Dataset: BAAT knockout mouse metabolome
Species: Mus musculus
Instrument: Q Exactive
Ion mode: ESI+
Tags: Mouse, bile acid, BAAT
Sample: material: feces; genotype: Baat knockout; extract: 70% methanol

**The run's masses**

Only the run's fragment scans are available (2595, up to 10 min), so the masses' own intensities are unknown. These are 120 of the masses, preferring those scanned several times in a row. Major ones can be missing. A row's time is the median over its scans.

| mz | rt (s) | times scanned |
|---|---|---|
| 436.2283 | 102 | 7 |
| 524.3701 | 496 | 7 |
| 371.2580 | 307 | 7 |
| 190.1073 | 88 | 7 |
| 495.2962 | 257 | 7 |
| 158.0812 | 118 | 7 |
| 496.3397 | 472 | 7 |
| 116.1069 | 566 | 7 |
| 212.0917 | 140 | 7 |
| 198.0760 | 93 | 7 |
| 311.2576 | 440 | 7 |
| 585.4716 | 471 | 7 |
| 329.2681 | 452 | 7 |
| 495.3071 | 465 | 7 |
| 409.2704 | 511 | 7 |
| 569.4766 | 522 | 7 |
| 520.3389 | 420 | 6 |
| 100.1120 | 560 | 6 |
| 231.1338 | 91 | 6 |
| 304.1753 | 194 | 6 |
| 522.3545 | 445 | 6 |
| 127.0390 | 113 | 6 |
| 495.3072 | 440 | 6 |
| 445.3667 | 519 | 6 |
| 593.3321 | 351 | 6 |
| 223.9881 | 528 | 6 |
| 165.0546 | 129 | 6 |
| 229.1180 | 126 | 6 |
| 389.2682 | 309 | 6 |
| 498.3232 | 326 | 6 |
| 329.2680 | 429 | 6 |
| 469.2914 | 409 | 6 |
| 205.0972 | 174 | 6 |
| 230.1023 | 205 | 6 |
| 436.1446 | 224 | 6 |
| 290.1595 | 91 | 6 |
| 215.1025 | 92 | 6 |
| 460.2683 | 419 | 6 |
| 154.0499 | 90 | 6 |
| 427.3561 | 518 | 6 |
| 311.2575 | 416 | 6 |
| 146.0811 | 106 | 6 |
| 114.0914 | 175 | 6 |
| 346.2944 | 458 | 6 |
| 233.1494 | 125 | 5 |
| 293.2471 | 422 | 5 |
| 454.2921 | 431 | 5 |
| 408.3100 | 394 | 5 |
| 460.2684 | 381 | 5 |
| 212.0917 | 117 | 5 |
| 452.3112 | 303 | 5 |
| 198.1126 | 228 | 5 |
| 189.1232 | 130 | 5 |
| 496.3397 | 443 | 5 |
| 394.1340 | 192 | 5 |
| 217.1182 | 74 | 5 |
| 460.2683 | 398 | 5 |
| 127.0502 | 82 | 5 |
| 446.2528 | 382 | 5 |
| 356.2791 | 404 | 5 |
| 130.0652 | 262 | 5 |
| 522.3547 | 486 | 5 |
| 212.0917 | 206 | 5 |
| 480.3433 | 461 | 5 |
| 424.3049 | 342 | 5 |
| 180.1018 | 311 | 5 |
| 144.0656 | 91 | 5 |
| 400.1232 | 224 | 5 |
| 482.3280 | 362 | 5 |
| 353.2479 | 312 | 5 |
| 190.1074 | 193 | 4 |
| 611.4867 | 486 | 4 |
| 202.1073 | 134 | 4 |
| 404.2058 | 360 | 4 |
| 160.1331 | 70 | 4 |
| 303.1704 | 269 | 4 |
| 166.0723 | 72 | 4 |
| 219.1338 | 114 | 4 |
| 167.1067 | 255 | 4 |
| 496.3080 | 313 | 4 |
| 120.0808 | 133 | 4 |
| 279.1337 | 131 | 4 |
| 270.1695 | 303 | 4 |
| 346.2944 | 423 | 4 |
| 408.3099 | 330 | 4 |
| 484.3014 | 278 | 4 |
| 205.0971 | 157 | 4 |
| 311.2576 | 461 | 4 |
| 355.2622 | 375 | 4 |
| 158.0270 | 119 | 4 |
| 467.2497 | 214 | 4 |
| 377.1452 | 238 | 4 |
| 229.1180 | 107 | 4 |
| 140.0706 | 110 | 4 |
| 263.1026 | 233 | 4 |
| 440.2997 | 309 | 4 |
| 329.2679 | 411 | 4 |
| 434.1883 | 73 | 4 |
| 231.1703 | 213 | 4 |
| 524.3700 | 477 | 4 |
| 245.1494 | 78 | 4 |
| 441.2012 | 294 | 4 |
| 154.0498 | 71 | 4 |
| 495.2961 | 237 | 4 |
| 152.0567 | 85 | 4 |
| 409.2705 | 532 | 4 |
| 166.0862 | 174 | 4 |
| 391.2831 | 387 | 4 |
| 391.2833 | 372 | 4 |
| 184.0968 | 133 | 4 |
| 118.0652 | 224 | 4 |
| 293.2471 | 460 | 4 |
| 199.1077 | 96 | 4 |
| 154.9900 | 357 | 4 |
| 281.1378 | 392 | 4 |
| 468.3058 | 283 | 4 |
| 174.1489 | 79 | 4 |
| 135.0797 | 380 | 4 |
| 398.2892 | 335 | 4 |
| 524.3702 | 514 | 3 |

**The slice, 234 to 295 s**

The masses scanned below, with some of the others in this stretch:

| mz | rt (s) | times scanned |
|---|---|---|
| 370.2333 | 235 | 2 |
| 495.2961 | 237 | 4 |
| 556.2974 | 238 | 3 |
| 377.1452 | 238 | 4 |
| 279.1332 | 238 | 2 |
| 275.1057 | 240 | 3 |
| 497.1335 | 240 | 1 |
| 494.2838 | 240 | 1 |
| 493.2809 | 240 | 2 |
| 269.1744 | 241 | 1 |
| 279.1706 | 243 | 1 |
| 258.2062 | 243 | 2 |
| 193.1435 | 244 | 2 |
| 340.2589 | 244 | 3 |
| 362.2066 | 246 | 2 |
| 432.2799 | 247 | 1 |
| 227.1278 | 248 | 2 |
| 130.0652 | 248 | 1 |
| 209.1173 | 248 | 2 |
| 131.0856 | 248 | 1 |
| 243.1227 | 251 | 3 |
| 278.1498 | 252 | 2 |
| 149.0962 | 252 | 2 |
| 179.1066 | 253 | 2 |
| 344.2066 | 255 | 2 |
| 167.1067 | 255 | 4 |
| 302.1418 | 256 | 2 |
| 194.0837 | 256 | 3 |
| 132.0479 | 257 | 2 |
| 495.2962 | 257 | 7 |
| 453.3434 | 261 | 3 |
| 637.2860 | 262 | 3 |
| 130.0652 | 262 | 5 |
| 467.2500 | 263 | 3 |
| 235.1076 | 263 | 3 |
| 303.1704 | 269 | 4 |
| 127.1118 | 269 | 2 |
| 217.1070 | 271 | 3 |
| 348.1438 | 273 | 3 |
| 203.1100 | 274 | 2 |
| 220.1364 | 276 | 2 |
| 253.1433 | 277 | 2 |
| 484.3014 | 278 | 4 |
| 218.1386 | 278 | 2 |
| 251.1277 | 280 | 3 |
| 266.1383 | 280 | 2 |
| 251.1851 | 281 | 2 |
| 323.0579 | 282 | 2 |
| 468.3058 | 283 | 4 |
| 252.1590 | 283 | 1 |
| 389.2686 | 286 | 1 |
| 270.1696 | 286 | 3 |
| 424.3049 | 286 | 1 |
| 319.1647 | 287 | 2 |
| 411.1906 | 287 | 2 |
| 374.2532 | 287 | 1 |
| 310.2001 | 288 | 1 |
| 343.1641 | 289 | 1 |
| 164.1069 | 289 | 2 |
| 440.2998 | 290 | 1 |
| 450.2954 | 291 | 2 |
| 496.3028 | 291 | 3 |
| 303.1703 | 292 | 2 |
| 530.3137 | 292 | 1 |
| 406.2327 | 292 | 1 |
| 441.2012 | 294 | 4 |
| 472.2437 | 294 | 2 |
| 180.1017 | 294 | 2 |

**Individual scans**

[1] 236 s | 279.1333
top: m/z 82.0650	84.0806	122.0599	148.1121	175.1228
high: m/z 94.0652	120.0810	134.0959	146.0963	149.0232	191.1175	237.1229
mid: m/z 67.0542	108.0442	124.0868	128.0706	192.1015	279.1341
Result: Tentative composition C14H19N2O4+.
Peak formulas, by exact mass: 67.0542 = C5H7+; 82.0650 = C5H8N+; 84.0806 = C5H10N+; 94.0652 = C6H8N+; 108.0442 = C6H6NO+; 120.0810 = C8H10N+; 122.0599 = C7H8NO+; 128.0706 = C6H10NO2+; 134.0959 = C9H12N+; 146.0963 = C10H12N+; 148.1121 = C10H14N+; 149.0232 = C8H5O3+; 175.1228 = C11H15N2+; 191.1175 = C11H15N2O+ (C3H4O3 lost); 192.1015 = C11H14NO2+ (C3H5NO2 lost); 237.1229 = C12H17N2O3+ (C2H2O lost); 279.1341 = C14H19N2O4+ precursor

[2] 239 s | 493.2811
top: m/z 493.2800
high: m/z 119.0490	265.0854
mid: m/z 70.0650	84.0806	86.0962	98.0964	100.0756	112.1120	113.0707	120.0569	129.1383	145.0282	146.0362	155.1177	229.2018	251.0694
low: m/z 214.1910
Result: C28H37N4O4+; most likely C28H36N4O4 as [M+H]+. No structure assigned.
Structure candidates for C28H36N4O4 [M+H]+, most likely first: O=C1C2c3cc(ccc3OC2c2ccc(O)cc2)C2CC(O)=NCCCN1CCCCNCCCN2 (24%); O=C1CC2NCCCNCCCCN(CCCN1)C(=O)C=Cc1ccc(O)c(c1)Oc1ccc2cc1 (20%); O=C1CC2NCCCNCCCCN(CCCN1)C(=O)C1c3c(cccc32)OC1c1ccc(O)cc1 (6%); O=C1CC2NCCCCNCCCN(CCCN1)C(=O)C1c3cc2ccc3OC1c1ccc(O)cc1 (3%); something else (47%)
Peak formulas, by exact mass: 70.0650 = C4H8N+; 84.0806 = C5H10N+; 86.0962 = C5H12N+; 98.0964 = C6H12N+; 100.0756 = C5H10NO+; 112.1120 = C7H14N+; 113.0707 = C5H9N2O+; 119.0490 = C8H7O+; 120.0569 = C8H8O+•; 129.1383 = C7H17N2+; 145.0282 = C9H5O2+; 146.0362 = C9H6O2+•; 155.1177 = C8H15N2O+; 214.1910 = C11H24N3O+; 229.2018 = C11H25N4O+; 251.0694 = C16H11O3+; 265.0854 = C17H13O3+; 493.2800 = C28H37N4O4+ precursor

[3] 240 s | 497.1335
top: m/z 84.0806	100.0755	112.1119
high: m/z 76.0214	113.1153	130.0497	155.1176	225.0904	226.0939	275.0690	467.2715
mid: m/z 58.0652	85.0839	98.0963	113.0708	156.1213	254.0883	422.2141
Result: Tentative composition C20H25N4O9S+.
Peak formulas, by exact mass: 58.0652 = C3H8N+; 76.0214 = C2H6NS+; 84.0806 = C5H10N+; 98.0963 = C6H12N+; 100.0755 = C5H10NO+; 112.1119 = C7H14N+; 113.0708 = C5H9N2O+; 130.0497 = C5H8NO3+; 155.1176 = C8H15N2O+; 226.0939 = C10H14N2O4+•; 254.0883 = C11H14N2O5+•

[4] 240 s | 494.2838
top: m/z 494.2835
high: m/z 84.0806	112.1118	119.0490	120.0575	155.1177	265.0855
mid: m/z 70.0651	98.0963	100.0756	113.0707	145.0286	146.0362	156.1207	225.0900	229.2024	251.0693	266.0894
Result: Tentative composition C28H37N4O4+. What was isolated is the M+1 isotope of that ion.

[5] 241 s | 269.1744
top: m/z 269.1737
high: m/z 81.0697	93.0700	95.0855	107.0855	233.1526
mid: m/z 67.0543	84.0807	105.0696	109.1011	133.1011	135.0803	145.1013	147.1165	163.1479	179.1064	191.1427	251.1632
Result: Mass differences fit H2O to 251.1632, 2 H2O to 233.1526. Low-mass fragments fit 163.1479 C12H19+, 147.1165 C11H15+, 135.0803 C9H11O+, 133.1011 C10H13+, 109.1011 C8H13+, 107.0855 C8H11+, 105.0696 C8H9+, 95.0855 C7H11+, 93.0700 C7H9+, 84.0807 C5H10N+, 81.0697 C6H9+, 67.0543 C5H7+. Often a marker: 84.0807 (lysine or pipecolate immonium); isomers are possible. No formula scored well. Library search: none.

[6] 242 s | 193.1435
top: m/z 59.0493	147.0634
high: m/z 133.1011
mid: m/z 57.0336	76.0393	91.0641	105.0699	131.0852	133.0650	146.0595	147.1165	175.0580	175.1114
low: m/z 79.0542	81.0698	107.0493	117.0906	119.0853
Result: Tentative composition C9H21O4+. Much of the strong signal is not assigned to this ion.

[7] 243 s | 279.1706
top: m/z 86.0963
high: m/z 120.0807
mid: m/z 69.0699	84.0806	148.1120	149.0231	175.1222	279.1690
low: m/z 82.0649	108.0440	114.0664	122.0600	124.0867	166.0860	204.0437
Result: [M+H]+ of C15H22N2O3; probably H-Leu-Phe-OH, CC(C)CC(N)C(=O)NC(Cc1ccccc1)C(=O)O or a near isomer. Class: Carboxylic acids and derivatives.
Structure candidates for C15H22N2O3 [M+H]+, most likely first: H-Leu-Phe-OH, CC(C)CC(N)C(=O)NC(Cc1ccccc1)C(=O)O (50%); H-Ile-Phe, CCC(C)C(N)C(=O)NC(Cc1ccccc1)C(=O)O (6%); something else (44%)
Peak formulas, by exact mass: 69.0699 = C5H9+; 84.0806 = C5H10N+; 86.0963 = C5H12N+; 120.0807 = C8H10N+; 148.1120 = C10H14N+; 149.0231 = C8H5O3+; 166.0860 = C9H12NO2+; 175.1222 = C11H15N2+; 279.1690 = C15H23N2O3+ precursor

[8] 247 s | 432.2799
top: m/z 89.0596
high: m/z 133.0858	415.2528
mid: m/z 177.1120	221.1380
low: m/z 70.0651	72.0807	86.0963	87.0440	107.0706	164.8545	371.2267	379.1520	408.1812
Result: [M+NH4]+ of C18H38O10, probably Nonaethylene glycol, OCCOCCOCCOCCOCCOCCOCCOCCOCCO. Class: Organooxygen compounds.
Structure candidates for C18H38O10 [M+NH4]+, most likely first: Nonaethylene glycol, OCCOCCOCCOCCOCCOCCOCCOCCOCCO (87%); something else (13%)
Peak formulas, by exact mass: 87.0440 = C4H7O2+; 89.0596 = C4H9O2+ (piece *CCOCCO); 133.0858 = C6H13O3+ (piece *CCOCCOCCO); 177.1120 = C8H17O4+ (piece *CCOCCOCCOCCO); 221.1380 = C10H21O5+ (piece *CCOCCOCCOCCOCCO); 415.2528 = C18H39O10+ (NH3 lost)

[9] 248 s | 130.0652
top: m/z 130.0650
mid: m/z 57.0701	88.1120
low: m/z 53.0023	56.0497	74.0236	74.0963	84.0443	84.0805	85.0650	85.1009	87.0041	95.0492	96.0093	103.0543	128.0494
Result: Tentative composition C9H8N+. Possibly formed in the source.

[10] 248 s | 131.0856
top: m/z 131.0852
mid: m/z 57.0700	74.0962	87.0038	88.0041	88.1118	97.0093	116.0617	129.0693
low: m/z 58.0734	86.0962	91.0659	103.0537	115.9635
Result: Mass differences fit C2H4 to 103.0537. Low-mass fragments fit 129.0693 C10H9+, 103.0537 C8H7+. No formula scored well. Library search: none.

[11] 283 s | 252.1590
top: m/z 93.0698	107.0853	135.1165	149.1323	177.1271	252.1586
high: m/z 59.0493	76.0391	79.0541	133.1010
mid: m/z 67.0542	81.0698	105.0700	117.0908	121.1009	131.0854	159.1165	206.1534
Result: Composition C14H22NO3+; not identified further. Class: Carboxylic acids and derivatives.
Peak formulas, by exact mass: 59.0493 = C3H7O+; 67.0542 = C5H7+; 76.0391 = C2H6NO2+; 79.0541 = C6H7+; 81.0698 = C6H9+; 93.0698 = C7H9+; 105.0700 = C8H9+; 107.0853 = C8H11+; 117.0908 = C6H13O2+; 121.1009 = C9H13+; 131.0854 = C10H11+; 133.1010 = C10H13+; 135.1165 = C10H15+; 149.1323 = C11H17+; 159.1165 = C12H15+ (C2H7NO3 lost); 177.1271 = C12H17O+ (C2H5NO2 lost); 206.1534 = C13H20NO+ (CH2O2 lost); 252.1586 = C14H22NO3+ precursor

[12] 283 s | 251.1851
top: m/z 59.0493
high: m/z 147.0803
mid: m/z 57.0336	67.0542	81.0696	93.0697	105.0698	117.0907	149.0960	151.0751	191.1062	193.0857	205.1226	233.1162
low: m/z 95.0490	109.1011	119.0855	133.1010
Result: [M+H]+ of C12H26O5; best candidate, uncertain: Tetrapropylene glycol, CC(O)COC(C)COC(C)COC(C)CO. Class: Organooxygen compounds.
Structure candidates for C12H26O5 [M+H]+, most likely first: Tetrapropylene glycol, CC(O)COC(C)COC(C)COC(C)CO (58%); CC(O)COC(C)COCC(C)OCC(C)O (3%); something else (39%)
Peak formulas, by exact mass: 57.0336 = C3H5O+; 59.0493 = C3H7O+; 67.0542 = C5H7+; 81.0696 = C6H9+; 93.0697 = C7H9+; 105.0698 = C8H9+; 117.0907 = C6H13O2+; 133.1010 = C10H13+; 149.0960 = C10H13O+

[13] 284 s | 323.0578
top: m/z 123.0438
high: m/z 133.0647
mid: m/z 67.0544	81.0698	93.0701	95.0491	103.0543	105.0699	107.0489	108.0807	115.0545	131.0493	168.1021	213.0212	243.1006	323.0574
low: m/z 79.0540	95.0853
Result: C15H15O6S+; most likely C15H14O6S as [M+H]+. No structure assigned.
Structure candidates for C15H14O6S [M+H]+, most likely first: O=S(=O)(O)Oc1ccc(C2COc3cc(O)ccc3C2)cc1 (31%); something else (69%)
Peak formulas, by exact mass: 67.0544 = C5H7+; 79.0540 = C6H7+; 81.0698 = C6H9+; 93.0701 = C7H9+; 95.0491 = C6H7O+; 95.0853 = C7H11+; 103.0543 = C8H7+; 105.0699 = C8H9+; 107.0489 = C7H7O+; 115.0545 = C9H7+; 123.0438 = C7H7O2+; 131.0493 = C9H7O+; 133.0647 = C9H9O+; 213.0212 = C9H9O4S+; 243.1006 = C15H15O3+ (SO3 lost); 323.0574 = C15H15O6S+ precursor

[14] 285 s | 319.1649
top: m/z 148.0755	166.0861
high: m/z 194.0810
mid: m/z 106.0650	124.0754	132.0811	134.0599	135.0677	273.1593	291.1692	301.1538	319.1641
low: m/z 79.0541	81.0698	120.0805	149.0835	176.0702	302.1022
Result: C17H23N2O4+; most likely C17H22N2O4 as [M+H]+. No structure assigned.
Peak formulas, by exact mass: 106.0650 = C7H8N+; 124.0754 = C7H10NO+; 132.0811 = C9H10N+; 134.0599 = C8H8NO+; 148.0755 = C9H10NO+; 166.0861 = C9H12NO2+; 176.0702 = C10H10NO2+; 194.0810 = C10H12NO3+; 273.1593 = C16H21N2O2+ (CH2O2 lost); 291.1692 = C16H23N2O3+ (CO lost); 301.1538 = C17H21N2O3+ (H2O lost); 319.1641 = C17H23N2O4+ precursor

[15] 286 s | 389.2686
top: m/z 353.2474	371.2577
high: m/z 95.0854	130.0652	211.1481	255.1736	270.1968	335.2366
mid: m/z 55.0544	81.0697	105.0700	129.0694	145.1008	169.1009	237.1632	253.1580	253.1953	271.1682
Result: C24H37O4+; most likely C24H40O6 as [M+H-2H2O]+. No structure assigned. Class: Steroids and steroid derivatives.
Structure candidates, most likely first: 3beta,7alpha,12alpha-Trihydroxychol-5-en-24-oic Acid, CC(CCC(=O)O)C1CCC2C3C(O)C=C4CC(O)CCC4(C)C3CC(O)C12C as [M+H-H2O]+ (11%); CC(CCC(=O)O)C1CCC2C3C(O)C(O)C4CC(O)CCC4(C)C3CC(O)C12C as [M+H-2H2O]+ (5%); CC(CCC(=O)O)C1CCC2C3C(=O)C(O)C4CC(O)CCC4(C)C3CCC12C as [M+H-H2O]+ (4%); something else (80%)
Peak formulas, by exact mass: 55.0544 = C4H7+; 81.0697 = C6H9+; 95.0854 = C7H11+; 105.0700 = C8H9+; 129.0694 = C10H9+; 145.1008 = C11H13+; 169.1009 = C13H13+; 211.1481 = C16H19+; 253.1953 = C19H25+; 255.1736 = C18H23O+; 270.1968 = C19H26O+•; 271.1682 = C18H23O2+; 335.2366 = C24H31O+ (3 H2O lost); 353.2474 = C24H33O2+ (2 H2O lost); 371.2577 = C24H35O3+ (H2O lost)

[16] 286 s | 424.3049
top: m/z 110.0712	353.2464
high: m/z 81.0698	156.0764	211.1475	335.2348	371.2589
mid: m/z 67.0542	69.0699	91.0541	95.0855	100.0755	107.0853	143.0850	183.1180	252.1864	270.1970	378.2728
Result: Composition C24H42NO5+; not identified further. Class: Steroids and steroid derivatives.
Peak formulas, by exact mass: 67.0542 = C5H7+; 69.0699 = C5H9+; 81.0698 = C6H9+; 91.0541 = C7H7+; 95.0855 = C7H11+; 107.0853 = C8H11+; 143.0850 = C11H11+; 211.1475 = C16H19+; 353.2464 = C24H33O2+; 371.2589 = C24H35O3+ (2 H2O + NH3 lost)

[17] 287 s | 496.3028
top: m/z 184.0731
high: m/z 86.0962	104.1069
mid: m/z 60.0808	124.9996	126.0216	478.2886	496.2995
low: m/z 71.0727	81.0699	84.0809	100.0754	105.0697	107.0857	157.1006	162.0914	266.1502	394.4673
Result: Lipid PC 15:0 (C23H46NO8P, [M+H]+); chains and positions are not fixed.
Peak formulas, by exact mass: 60.0808 = C3H10N+; 86.0962 = C5H12N+; 104.1069 = C5H14NO+; 124.9996 = C2H6O4P+; 184.0731 = C5H15NO4P+; 496.2995 = C23H47NO8P+ precursor

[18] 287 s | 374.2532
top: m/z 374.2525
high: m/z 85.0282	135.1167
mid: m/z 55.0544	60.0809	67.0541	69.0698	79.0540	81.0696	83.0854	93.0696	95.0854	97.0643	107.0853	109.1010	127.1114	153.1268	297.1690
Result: Level 3: CAR 12:1;O2 | C19H35NO6 | [M+H]+.
Peak formulas, by exact mass: 55.0544 = C4H7+; 60.0809 = C3H10N+; 67.0541 = C5H7+; 69.0698 = C5H9+; 79.0540 = C6H7+; 81.0696 = C6H9+; 83.0854 = C6H11+; 85.0282 = C4H5O2+; 93.0696 = C7H9+; 95.0854 = C7H11+; 97.0643 = C6H9O+; 107.0853 = C8H11+; 109.1010 = C8H13+; 127.1114 = C8H15O+; 135.1167 = C10H15+; 153.1268 = C10H17O+; 297.1690 = C16H25O5+; 374.2525 = C19H36NO6+ precursor

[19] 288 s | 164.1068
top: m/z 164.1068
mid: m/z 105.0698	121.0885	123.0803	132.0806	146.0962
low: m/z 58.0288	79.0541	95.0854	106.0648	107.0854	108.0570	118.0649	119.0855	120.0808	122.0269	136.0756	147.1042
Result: Composition C10H14NO+; not identified further. Class: Benzene and substituted derivatives.
Peak formulas, by exact mass: 58.0288 = C2H4NO+; 79.0541 = C6H7+ (C4H7NO lost); 95.0854 = C7H11+ (C3H3NO lost); 105.0698 = C8H9+ (C2H5NO lost); 106.0648 = C7H8N+ (C3H6O lost); 107.0854 = C8H11+ (C2H3NO lost); 118.0649 = C8H8N+ (C2H6O lost); 119.0855 = C9H11+ (CH3NO lost); 120.0808 = C8H10N+ (C2H4O lost); 121.0885 = C8H11N+•; 123.0803 = C8H11O+ (C2H3N lost); 132.0806 = C9H10N+ (CH4O lost); 136.0756 = C8H10NO+ (C2H4 lost); 146.0962 = C10H12N+ (H2O lost); 147.1042 = C10H13N+•; 164.1068 = C10H14NO+ precursor

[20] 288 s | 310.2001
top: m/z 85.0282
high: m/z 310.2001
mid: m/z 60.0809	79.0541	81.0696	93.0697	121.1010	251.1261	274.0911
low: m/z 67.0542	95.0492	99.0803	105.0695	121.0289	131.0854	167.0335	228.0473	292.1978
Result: CAR 10:3, C17H27NO4, [M+H]+; acylcarnitine by its class-specific fragments.
Peak formulas, by exact mass: 60.0809 = C3H10N+; 79.0541 = C6H7+; 81.0696 = C6H9+; 85.0282 = C4H5O2+; 93.0697 = C7H9+; 99.0803 = C6H11O+; 105.0695 = C8H9+; 121.1010 = C9H13+; 310.2001 = C17H28NO4+ precursor

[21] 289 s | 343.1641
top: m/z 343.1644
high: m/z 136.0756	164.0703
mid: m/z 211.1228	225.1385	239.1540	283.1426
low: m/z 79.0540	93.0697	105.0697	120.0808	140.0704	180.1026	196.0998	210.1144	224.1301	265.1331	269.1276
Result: Composition C19H23N2O4+; not identified further. Possibly formed in the source.
Peak formulas, by exact mass: 79.0540 = C6H7+; 93.0697 = C7H9+; 105.0697 = C8H9+; 120.0808 = C8H10N+; 136.0756 = C8H10NO+; 140.0704 = C7H10NO2+; 164.0703 = C9H10NO2+; 180.1026 = C10H14NO2+; 196.0998 = C13H12N2+•; 210.1144 = C14H14N2+•; 211.1228 = C14H15N2+; 224.1301 = C15H16N2+•; 225.1385 = C15H17N2+; 239.1540 = C16H19N2+; 265.1331 = C17H17N2O+ (C2H6O3 lost); 269.1276 = C16H17N2O2+ (C3H6O2 lost); 283.1426 = C17H19N2O2+ (C2H4O2 lost); 343.1644 = C19H23N2O4+ precursor

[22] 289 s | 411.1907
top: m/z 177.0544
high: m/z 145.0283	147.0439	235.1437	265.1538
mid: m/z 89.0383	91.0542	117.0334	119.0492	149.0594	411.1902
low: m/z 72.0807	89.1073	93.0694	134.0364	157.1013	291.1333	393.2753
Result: [M+H]+ of C23H26N2O5, probably COc1cc(C=CC(=O)NCCCCNC(=O)C=Cc2ccc(O)cc2)ccc1O. Class: Cinnamic acids and derivatives.
Structure candidates for C23H26N2O5 [M+H]+, most likely first: COc1cc(C=CC(=O)NCCCCNC(=O)C=Cc2ccc(O)cc2)ccc1O (73%); Coumaroyl feruloylputrescine, COc1cc(C=CC(=O)N(CCCCN)C(=O)C=Cc2ccc(O)cc2)ccc1O (4%); something else (23%)
Peak formulas, by exact mass: 72.0807 = C4H10N+; 89.0383 = C7H5+; 89.1073 = C4H13N2+; 91.0542 = C7H7+ benzyl/tropylium; 117.0334 = C8H5O+; 119.0492 = C8H7O+ (piece *C=Cc1ccc(O)cc1); 145.0283 = C9H5O2+; 147.0439 = C9H7O2+ coumaroyl acylium; 149.0594 = C9H9O2+; 177.0544 = C10H9O3+ feruloyl acylium; 235.1437 = C13H19N2O2+ (piece *NCCCCNC(=O)C=Cc1ccc(O)cc1); 265.1538 = C14H21N2O3+; 411.1902 = C23H27N2O5+ precursor

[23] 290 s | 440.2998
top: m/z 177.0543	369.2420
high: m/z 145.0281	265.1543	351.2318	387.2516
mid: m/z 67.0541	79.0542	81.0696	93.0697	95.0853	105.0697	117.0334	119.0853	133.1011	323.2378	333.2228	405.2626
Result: C24H42NO6+; most likely C24H38O6 as [M+NH4]+. No structure assigned. Class: Steroids and steroid derivatives. A better scan would help confirm this.
Structure candidates for C24H38O6 [M+NH4]+, most likely first: CC(C=CC(=O)O)C1CCC2C3C(O)C(O)C4CC(O)CCC4(C)C3CC(O)C12C (12%); CC(CCC(=O)O)C1CCC2C3C(O)CC4CC(=O)C(O)CC4(C)C3CC(O)C12C (4%); CC(CCC(=O)O)C1CCC2C3C(O)CC4CC(O)CCC4(C)C3(O)CC(=O)C12C (4%); CC(CCC(=O)O)C1CCC2C3C(O)CC4CC(O)CCC4(C)C3C(O)C(=O)C12C (3%); Monoketocholic acid, CC(CCC(=O)O)C1CCC2C3C(O)CC4CC(O)CC(=O)C4(C)C3CC(O)C12C (3%); something else (74%)
Peak formulas, by exact mass: 67.0541 = C5H7+; 79.0542 = C6H7+; 81.0696 = C6H9+; 93.0697 = C7H9+; 95.0853 = C7H11+; 105.0697 = C8H9+; 117.0334 = C8H5O+; 119.0853 = C9H11+; 133.1011 = C10H13+; 145.0281 = C9H5O2+; 177.0543 = C10H9O3+; 323.2378 = C23H31O+; 351.2318 = C24H31O2+; 369.2420 = C24H33O3+; 387.2516 = C24H35O4+ (2 H2O + NH3 lost); 405.2626 = C24H37O5+ (H2O + NH3 lost)

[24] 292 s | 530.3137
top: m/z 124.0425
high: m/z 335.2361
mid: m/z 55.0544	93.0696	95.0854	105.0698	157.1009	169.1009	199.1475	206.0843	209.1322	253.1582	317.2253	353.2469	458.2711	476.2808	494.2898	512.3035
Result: C27H48NO7S+; most likely C27H47NO7S as [M+H]+. No structure assigned. Class: Steroids and steroid derivatives.
Peak formulas, by exact mass: 55.0544 = C4H7+; 93.0696 = C7H9+; 95.0854 = C7H11+; 105.0698 = C8H9+; 124.0425 = C3H10NO2S+; 157.1009 = C12H13+; 169.1009 = C13H13+; 199.1475 = C15H19+; 206.0843 = C8H16NO3S+; 209.1322 = C16H17+; 253.1582 = C18H21O+; 317.2253 = C24H29+; 335.2361 = C24H31O+; 353.2469 = C24H33O2+; 458.2711 = C27H40NO3S+; 476.2808 = C27H42NO4S+ (3 H2O lost); 512.3035 = C27H46NO6S+ (H2O lost)

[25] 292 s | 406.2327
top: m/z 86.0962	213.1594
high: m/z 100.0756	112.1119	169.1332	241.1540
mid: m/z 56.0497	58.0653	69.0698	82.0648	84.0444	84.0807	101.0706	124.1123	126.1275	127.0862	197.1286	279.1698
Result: C21H32N3O5+; most likely C21H31N3O5 as [M+H]+. No structure assigned.
Peak formulas, by exact mass: 56.0497 = C3H6N+; 58.0653 = C3H8N+; 69.0698 = C5H9+; 82.0648 = C5H8N+; 84.0444 = C4H6NO+; 84.0807 = C5H10N+; 86.0962 = C5H12N+; 100.0756 = C5H10NO+; 101.0706 = C4H9N2O+; 112.1119 = C7H14N+; 124.1123 = C8H14N+; 126.1275 = C8H16N+; 127.0862 = C6H11N2O+; 169.1332 = C9H17N2O+; 197.1286 = C10H17N2O2+; 213.1594 = C11H21N2O2+; 241.1540 = C12H21N2O3+; 279.1698 = C15H23N2O3+

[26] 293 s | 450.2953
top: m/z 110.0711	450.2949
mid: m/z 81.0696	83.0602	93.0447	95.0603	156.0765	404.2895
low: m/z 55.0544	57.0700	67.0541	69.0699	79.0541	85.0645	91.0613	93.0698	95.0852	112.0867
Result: C24H40N3O5+; most likely C24H39N3O5 as [M+H]+. No structure assigned. Class: Carboxylic acids and derivatives.
Peak formulas, by exact mass: 81.0696 = C6H9+; 83.0602 = C4H7N2+; 93.0447 = C5H5N2+; 95.0603 = C5H7N2+; 110.0711 = C5H8N3+; 112.0867 = C5H10N3+; 156.0765 = C6H10N3O2+; 404.2895 = C23H38N3O3+ (CH2O2 lost); 450.2949 = C24H40N3O5+ precursor

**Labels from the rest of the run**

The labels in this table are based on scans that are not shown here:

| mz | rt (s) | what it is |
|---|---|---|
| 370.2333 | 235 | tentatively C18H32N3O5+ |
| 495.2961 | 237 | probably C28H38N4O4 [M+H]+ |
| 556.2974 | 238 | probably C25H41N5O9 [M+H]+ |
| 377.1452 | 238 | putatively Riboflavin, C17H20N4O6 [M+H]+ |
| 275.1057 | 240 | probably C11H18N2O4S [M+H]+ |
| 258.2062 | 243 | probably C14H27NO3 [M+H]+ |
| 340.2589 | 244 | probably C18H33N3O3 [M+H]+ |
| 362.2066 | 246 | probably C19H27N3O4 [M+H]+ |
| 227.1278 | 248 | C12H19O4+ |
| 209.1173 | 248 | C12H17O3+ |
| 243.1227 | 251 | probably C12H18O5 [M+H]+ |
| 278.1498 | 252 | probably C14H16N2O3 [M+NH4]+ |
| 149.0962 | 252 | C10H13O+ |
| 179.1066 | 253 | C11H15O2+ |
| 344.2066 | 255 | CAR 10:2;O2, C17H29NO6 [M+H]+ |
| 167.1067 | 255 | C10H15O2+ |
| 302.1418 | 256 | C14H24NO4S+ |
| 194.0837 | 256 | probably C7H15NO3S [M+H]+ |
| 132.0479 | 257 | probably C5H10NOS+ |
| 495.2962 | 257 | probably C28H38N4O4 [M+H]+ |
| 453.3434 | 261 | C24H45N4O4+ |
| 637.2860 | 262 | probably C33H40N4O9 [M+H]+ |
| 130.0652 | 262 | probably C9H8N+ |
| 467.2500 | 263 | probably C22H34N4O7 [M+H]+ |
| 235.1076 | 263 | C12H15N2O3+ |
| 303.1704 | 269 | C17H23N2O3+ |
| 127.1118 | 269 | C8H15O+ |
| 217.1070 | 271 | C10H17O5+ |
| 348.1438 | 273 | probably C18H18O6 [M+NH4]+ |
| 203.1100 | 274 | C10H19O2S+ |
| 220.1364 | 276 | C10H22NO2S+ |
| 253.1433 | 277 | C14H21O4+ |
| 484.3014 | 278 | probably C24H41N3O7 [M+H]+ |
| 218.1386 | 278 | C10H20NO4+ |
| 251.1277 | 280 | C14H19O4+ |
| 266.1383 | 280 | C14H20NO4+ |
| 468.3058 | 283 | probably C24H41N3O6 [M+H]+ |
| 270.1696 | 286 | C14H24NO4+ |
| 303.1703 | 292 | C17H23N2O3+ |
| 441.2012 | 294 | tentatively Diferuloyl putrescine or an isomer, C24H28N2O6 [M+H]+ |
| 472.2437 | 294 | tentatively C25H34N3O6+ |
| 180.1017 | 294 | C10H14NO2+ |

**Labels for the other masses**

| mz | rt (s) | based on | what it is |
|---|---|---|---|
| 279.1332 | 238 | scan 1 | tentatively C14H19N2O4+ |
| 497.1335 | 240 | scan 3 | tentatively C20H25N4O9S+ |
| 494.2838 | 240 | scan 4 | perhaps an isotope peak of C28H37N4O4+ |
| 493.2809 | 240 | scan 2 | probably C28H36N4O4 [M+H]+ |
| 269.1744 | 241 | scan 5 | unknown |
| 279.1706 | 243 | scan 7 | likely H-Leu-Phe-OH or an isomer, C15H22N2O3 [M+H]+ |
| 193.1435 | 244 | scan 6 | tentatively C9H21O4+ (the spectrum may be mixed) |
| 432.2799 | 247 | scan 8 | likely Nonaethylene glycol, C18H38O10 [M+NH4]+, usually a lab contaminant |
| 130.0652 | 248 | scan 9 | tentatively C9H8N+ |
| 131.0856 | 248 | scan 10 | unknown |
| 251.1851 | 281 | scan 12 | tentatively Tetrapropylene glycol, C12H26O5 [M+H]+, usually a lab contaminant |
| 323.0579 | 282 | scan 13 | probably C15H14O6S [M+H]+ |
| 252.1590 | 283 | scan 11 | C14H22NO3+ |
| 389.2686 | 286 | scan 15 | probably C24H40O6 [M+H-2H2O]+ |
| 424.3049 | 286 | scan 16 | C24H42NO5+ |
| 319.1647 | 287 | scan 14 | probably C17H22N2O4 [M+H]+ |
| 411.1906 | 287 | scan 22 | likely COc1cc(C=CC(=O)NCCCCNC(=O)C=Cc2ccc(O)cc2)ccc1O, C23H26N2O5 [M+H]+ |
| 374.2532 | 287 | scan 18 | CAR 12:1;O2, C19H35NO6 [M+H]+ |
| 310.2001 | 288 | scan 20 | CAR 10:3, C17H27NO4 [M+H]+ |
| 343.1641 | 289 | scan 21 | probably C19H23N2O4+ |
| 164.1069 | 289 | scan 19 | C10H14NO+ |
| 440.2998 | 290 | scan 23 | probably C24H38O6 [M+NH4]+ |
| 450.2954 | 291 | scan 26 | probably C24H39N3O5 [M+H]+ |
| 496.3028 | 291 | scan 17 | PC 15:0, C23H46NO8P [M+H]+ |
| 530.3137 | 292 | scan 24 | probably C27H47NO7S [M+H]+ |
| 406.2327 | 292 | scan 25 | probably C21H31N3O5 [M+H]+ |